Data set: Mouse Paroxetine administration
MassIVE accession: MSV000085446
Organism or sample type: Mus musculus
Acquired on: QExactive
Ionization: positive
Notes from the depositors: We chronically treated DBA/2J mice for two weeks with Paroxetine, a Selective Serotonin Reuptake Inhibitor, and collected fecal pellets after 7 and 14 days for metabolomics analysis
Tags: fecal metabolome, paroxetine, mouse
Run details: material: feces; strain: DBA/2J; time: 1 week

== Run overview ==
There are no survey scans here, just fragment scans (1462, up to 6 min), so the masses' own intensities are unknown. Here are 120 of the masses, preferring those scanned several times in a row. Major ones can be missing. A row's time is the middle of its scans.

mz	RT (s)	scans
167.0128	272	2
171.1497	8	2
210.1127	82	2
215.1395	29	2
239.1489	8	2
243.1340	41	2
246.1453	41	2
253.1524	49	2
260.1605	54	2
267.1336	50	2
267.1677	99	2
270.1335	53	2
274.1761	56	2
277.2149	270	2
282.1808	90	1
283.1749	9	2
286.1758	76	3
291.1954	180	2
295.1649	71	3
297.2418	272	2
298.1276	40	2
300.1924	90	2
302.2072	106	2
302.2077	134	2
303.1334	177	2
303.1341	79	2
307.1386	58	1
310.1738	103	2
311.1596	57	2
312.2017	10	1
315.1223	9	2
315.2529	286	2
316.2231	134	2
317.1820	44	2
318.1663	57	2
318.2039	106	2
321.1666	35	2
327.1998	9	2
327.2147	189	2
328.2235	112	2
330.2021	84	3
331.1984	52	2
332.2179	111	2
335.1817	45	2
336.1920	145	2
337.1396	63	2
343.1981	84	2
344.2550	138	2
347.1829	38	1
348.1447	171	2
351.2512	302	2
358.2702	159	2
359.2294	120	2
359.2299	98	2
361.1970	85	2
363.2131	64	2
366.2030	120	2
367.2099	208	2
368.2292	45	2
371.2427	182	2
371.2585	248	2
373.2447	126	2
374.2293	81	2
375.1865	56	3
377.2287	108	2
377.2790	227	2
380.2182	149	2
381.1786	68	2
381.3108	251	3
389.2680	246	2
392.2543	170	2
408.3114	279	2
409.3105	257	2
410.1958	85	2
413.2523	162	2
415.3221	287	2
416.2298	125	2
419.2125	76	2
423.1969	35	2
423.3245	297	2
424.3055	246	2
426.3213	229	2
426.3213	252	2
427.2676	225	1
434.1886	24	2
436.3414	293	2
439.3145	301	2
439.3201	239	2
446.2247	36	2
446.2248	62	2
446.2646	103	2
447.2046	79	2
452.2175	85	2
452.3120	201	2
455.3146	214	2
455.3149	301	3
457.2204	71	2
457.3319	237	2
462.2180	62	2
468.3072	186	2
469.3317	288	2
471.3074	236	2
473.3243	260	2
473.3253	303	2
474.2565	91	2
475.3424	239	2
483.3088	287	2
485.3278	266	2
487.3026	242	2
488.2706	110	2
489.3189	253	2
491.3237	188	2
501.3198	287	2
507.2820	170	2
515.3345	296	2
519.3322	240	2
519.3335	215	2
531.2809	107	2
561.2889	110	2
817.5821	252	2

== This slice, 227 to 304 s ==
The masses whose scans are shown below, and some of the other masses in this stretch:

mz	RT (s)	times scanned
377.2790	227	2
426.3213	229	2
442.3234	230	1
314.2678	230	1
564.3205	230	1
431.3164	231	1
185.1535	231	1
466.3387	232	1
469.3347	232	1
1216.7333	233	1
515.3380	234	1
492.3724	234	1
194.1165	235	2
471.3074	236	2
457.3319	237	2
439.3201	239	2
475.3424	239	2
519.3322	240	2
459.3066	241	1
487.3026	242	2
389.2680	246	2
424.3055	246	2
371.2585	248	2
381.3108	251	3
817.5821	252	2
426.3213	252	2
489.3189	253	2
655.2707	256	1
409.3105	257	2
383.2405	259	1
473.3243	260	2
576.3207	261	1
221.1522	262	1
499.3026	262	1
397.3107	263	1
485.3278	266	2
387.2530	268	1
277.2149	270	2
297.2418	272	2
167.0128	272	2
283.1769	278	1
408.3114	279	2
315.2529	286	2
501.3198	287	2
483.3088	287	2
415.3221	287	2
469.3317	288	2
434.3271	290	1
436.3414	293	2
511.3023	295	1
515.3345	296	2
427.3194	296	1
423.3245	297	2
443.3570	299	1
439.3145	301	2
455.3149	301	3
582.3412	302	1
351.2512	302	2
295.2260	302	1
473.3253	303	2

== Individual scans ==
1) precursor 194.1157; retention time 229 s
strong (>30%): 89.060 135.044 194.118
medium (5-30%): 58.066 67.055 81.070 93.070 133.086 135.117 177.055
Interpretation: Low-mass fragments fit 135.117 C10H15+, 89.060 C4H9O2+, 81.070 C6H9+, 67.055 C5H7+, 58.066 C3H8N+. Often a marker: 89.060 (polyethylene glycol unit); isomers are possible. Formula: undetermined. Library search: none.

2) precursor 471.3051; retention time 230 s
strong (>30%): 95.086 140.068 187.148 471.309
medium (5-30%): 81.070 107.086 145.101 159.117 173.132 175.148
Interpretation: Low-mass fragments fit 173.132 C13H17+, 159.117 C12H15+, 145.101 C11H13+, 107.086 C8H11+, 95.086 C7H11+, 81.070 C6H9+. Formula: undetermined. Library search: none.

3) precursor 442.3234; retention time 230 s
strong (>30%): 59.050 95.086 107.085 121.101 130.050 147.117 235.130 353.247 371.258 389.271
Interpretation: Low-mass fragments fit 147.117 C11H15+, 130.050 C5H8NO3+, 121.101 C9H13+, 107.085 C8H11+, 95.086 C7H11+, 59.050 C3H7O+. Formula: undetermined. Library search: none.

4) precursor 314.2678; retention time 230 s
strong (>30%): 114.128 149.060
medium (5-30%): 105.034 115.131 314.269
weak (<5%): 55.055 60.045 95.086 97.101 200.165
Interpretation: Ion formula probably C18H36NO3+. A better scan would help confirm this. Estimated probability 0.69.
Assigned peaks: m/z 314.269 C18H36NO3+ precursor; m/z 105.034 C7H5O+

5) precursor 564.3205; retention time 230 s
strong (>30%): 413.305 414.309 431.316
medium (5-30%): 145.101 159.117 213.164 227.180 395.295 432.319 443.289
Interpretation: C27H50NO9S+; most likely C27H46O9S as [M+NH4]+. No structure assigned.

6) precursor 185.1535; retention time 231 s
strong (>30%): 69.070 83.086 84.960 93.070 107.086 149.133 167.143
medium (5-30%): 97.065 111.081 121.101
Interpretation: Likely delta-Undecalactone, CCCCCCC1CCCC(=O)O1 or a close isomer (C11H20O2, [M+H]+). Estimated probability 0.79.
Assigned peaks: m/z 167.143 C11H19O+ (H2O lost); m/z 149.133 C11H17+ (2 H2O lost); m/z 121.101 C9H13+; m/z 111.081 C7H11O+ (C4H10O lost); m/z 107.086 C8H11+; m/z 97.065 C6H9O+ (C5H12O lost); m/z 93.070 C7H9+; m/z 83.086 C6H11+; m/z 69.070 C5H9+
Structure candidates, most likely first: delta-Undecalactone, CCCCCCC1CCCC(=O)O1 as [M+H]+, p=31%; 11-hydroxyundecanoic acid, O=C(O)CCCCCCCCCCO as [M+H-H2O]+, p=6%; CCCCCCC1(C)CCC(=O)O1 as [M+H]+, p=4%; something else, p=59%

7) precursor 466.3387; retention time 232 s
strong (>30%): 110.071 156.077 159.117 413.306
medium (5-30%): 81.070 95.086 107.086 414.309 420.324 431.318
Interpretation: Low-mass fragments fit 159.117 C12H15+, 107.086 C8H11+, 95.086 C7H11+, 81.070 C6H9+. Formula: undetermined. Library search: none.

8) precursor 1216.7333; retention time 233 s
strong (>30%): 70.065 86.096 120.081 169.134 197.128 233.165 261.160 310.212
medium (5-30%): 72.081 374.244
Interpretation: Low-mass fragments fit 86.096 C5H12N+, 72.081 C4H10N+, 70.065 C4H8N+. Often a marker: 86.096 (leucine or isoleucine immonium), 70.065 (proline immonium); isomers are possible. Formula: undetermined. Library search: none.

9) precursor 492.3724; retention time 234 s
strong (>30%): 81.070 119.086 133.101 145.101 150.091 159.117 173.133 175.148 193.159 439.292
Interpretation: Low-mass fragments fit 173.133 C13H17+, 159.117 C12H15+, 145.101 C11H13+, 133.101 C10H13+, 119.086 C9H11+, 81.070 C6H9+. Formula: undetermined. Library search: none.

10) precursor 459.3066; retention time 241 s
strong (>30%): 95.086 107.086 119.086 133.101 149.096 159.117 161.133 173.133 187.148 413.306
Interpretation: Low-mass fragments fit 173.133 C13H17+, 161.133 C12H17+, 159.117 C12H15+, 133.101 C10H13+, 119.086 C9H11+, 107.086 C8H11+, 95.086 C7H11+. Candidate ion formulas, none certain: C23H43N2O7+ 0.23. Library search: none.

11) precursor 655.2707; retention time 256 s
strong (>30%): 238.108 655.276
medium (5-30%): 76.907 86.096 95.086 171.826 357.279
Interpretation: Low-mass fragments fit 95.086 C7H11+, 86.096 C5H12N+. Often a marker: 86.096 (leucine or isoleucine immonium); isomers are possible. Formula: undetermined. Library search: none.

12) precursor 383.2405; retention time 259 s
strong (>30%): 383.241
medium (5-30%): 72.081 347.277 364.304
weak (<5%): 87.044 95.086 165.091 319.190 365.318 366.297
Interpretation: Low-mass fragments fit 95.086 C7H11+, 87.044 C4H7O2+, 72.081 C4H10N+. Formula: undetermined. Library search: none.

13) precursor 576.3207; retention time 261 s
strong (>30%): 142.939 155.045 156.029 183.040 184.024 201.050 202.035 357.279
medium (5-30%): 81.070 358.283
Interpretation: Low-mass fragments fit 155.045 C6H7N2O3+, 81.070 C6H9+. Formula: undetermined. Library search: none.

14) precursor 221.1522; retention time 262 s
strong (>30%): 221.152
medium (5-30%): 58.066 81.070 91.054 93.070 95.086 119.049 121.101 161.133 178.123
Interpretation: Composition C14H21O2+; not identified further. Estimated probability 0.99.
Assigned peaks: m/z 221.152 C14H21O2+ precursor; m/z 161.133 C12H17+ (C2H4O2 lost); m/z 121.101 C9H13+; m/z 119.049 C8H7O+; m/z 95.086 C7H11+; m/z 93.070 C7H9+; m/z 91.054 C7H7+; m/z 81.070 C6H9+

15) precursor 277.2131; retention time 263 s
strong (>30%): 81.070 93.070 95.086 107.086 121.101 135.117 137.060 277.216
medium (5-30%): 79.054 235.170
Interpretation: Low-mass fragments fit 95.086 C7H11+, 81.070 C6H9+. Formula: undetermined. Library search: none.

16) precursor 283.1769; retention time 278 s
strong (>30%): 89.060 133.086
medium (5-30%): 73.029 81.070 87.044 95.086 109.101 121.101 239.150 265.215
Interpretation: Likely Hexaethylene glycol, OCCOCCOCCOCCOCCOCCO or a close isomer (C12H26O7, [M+H]+). Estimated probability 0.82. Class: Organooxygen compounds.
Assigned peaks: m/z 239.150 C10H23O6+ (C2H4O lost); m/z 133.086 C6H13O3+; m/z 121.101 C9H13+; m/z 109.101 C8H13+; m/z 95.086 C7H11+; m/z 89.060 C4H9O2+; m/z 87.044 C4H7O2+; m/z 81.070 C6H9+; m/z 73.029 C3H5O2+
Structure candidates for C12H26O7 [M+H]+, most likely first: Hexaethylene glycol, OCCOCCOCCOCCOCCOCCO, p=42%; something else, p=58%

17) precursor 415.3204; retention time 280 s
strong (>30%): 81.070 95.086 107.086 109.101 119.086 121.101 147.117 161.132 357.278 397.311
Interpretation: Precursor loses H2O to 397.311. Low-mass fragments fit 161.132 C12H17+, 147.117 C11H15+, 121.101 C9H13+, 119.086 C9H11+, 109.101 C8H13+, 107.086 C8H11+, 95.086 C7H11+, 81.070 C6H9+. Formula: undetermined. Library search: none.

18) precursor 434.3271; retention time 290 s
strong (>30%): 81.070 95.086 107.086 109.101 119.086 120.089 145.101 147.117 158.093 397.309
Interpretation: Composition C26H44NO4+; not identified further. Estimated probability 0.99.
Assigned peaks: m/z 147.117 C11H15+; m/z 145.101 C11H13+; m/z 119.086 C9H11+; m/z 109.101 C8H13+; m/z 107.086 C8H11+; m/z 95.086 C7H11+; m/z 81.070 C6H9+

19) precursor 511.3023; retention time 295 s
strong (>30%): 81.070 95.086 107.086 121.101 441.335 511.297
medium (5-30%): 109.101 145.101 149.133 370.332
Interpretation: Low-mass fragments fit 149.133 C11H17+, 145.101 C11H13+, 121.101 C9H13+, 109.101 C8H13+, 107.086 C8H11+, 95.086 C7H11+, 81.070 C6H9+. Formula: undetermined. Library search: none.

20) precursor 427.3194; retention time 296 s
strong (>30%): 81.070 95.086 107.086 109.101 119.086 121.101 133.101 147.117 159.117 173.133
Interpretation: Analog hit: 24-oxocholesterol (LMST01010133) | CC(C)C(=O)CCC(C)C1CCC2C3CC=C4CC(O)CCC4(C)C3CCC12C | [M+H-H2O]+ | delta +43.9898 | +CO2. That gives C28H43O3+. Reads as a carboxyl group added. Treat the relationship as a lead only.
Assigned peaks: m/z 173.133 C13H17+; m/z 159.117 C12H15+; m/z 147.117 C11H15+; m/z 133.101 C10H13+; m/z 121.101 C9H13+; m/z 119.086 C9H11+; m/z 109.101 C8H13+; m/z 107.086 C8H11+; m/z 95.086 C7H11+; m/z 81.070 C6H9+

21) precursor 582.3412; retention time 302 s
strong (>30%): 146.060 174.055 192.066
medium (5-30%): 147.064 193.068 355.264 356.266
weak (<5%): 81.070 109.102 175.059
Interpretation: C34H48NO7+; most likely C34H47NO7 as [M+H]+. No structure assigned. Estimated probability 0.96. Class: Steroids and steroid derivatives.
Assigned peaks: m/z 355.264 C24H35O2+; m/z 192.066 C10H10NO3+; m/z 174.055 C10H8NO2+; m/z 146.060 C9H8NO+
Structure candidates for C34H47NO7 [M+H]+, most likely first: CC(CCC(=O)O)C1CCC2C3C(O)CC4CC(OC(=O)CC5C(=O)Nc6ccccc65)CCC4(C)C3CC(O)C12C (in silico), p=17%; something else, p=83%

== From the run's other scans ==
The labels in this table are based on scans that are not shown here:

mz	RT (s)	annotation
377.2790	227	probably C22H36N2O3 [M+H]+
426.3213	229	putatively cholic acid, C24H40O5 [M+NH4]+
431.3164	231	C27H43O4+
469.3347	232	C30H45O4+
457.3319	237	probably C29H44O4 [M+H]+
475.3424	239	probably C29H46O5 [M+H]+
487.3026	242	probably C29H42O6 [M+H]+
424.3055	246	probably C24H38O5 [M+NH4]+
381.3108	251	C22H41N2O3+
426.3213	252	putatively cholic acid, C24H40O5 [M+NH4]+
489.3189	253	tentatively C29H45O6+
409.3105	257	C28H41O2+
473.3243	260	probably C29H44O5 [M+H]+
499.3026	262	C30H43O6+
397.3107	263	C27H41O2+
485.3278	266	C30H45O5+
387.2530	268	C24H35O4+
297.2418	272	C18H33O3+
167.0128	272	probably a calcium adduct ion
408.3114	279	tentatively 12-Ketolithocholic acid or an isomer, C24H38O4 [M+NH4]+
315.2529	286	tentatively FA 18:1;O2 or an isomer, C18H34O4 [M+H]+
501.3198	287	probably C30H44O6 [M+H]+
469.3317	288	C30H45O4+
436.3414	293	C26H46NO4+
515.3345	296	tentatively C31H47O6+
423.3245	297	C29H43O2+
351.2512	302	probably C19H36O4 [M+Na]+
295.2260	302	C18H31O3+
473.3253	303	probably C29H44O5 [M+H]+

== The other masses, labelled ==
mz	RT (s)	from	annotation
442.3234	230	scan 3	no label
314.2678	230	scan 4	tentatively C18H36NO3+
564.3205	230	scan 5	probably C27H46O9S [M+NH4]+
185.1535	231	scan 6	likely delta-Undecalactone or an isomer, C11H20O2 [M+H]+
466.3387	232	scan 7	no label
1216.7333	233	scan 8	no label
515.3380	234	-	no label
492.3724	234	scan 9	no label
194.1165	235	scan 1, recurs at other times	no label (perhaps background, or a peak's tail)
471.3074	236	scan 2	no label
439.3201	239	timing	probably [M+H-2H2O]+ of the molecule that gives 475.3424 (C29H46O5)
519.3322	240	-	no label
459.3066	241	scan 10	no label
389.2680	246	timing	probably [M+H-H2O]+ of the molecule that gives 424.3055 (C24H38O5)
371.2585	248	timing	probably [M+H-2H2O]+ of the molecule that gives 424.3055 (C24H38O5)
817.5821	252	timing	probably [2M+H]+ of the molecule that gives 426.3213 (putatively cholic acid)
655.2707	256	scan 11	no label
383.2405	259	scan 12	no label
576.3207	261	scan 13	no label
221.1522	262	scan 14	C14H21O2+
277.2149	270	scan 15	no label
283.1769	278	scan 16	likely Hexaethylene glycol or an isomer, C12H26O7 [M+H]+, usually a lab contaminant
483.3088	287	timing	probably [M+H-H2O]+ of the molecule that gives 501.3198 (C30H44O6)
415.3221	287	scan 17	no label
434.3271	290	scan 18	C26H44NO4+
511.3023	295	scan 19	no label
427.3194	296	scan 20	C28H43O3+
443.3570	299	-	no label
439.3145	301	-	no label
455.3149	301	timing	probably [M+H-H2O]+ of the molecule that gives 473.3253 (C29H44O5)
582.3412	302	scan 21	probably C34H47NO7 [M+H]+

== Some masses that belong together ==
- At 239 s, 2 masses probably come from one molecule, C29H46O5: 475.3424 [M+H]+ and 439.3201 [M+H-2H2O]+.
- At 246 s, 3 masses probably come from one molecule, C24H38O5: 424.3055 [M+NH4]+, 389.2680 [M+H-H2O]+ and 371.2585 [M+H-2H2O]+.
- At 252 s, 2 masses probably come from one molecule, putatively cholic acid (C24H40O5): 426.3213 [M+NH4]+ and 817.5821 [2M+H]+.
- At 287 s, 2 masses probably come from one molecule, C30H44O6: 501.3198 [M+H]+ and 483.3088 [M+H-H2O]+.
- At 303 s, 2 masses probably come from one molecule, C29H44O5: 473.3253 [M+H]+ and 455.3149 [M+H-H2O]+.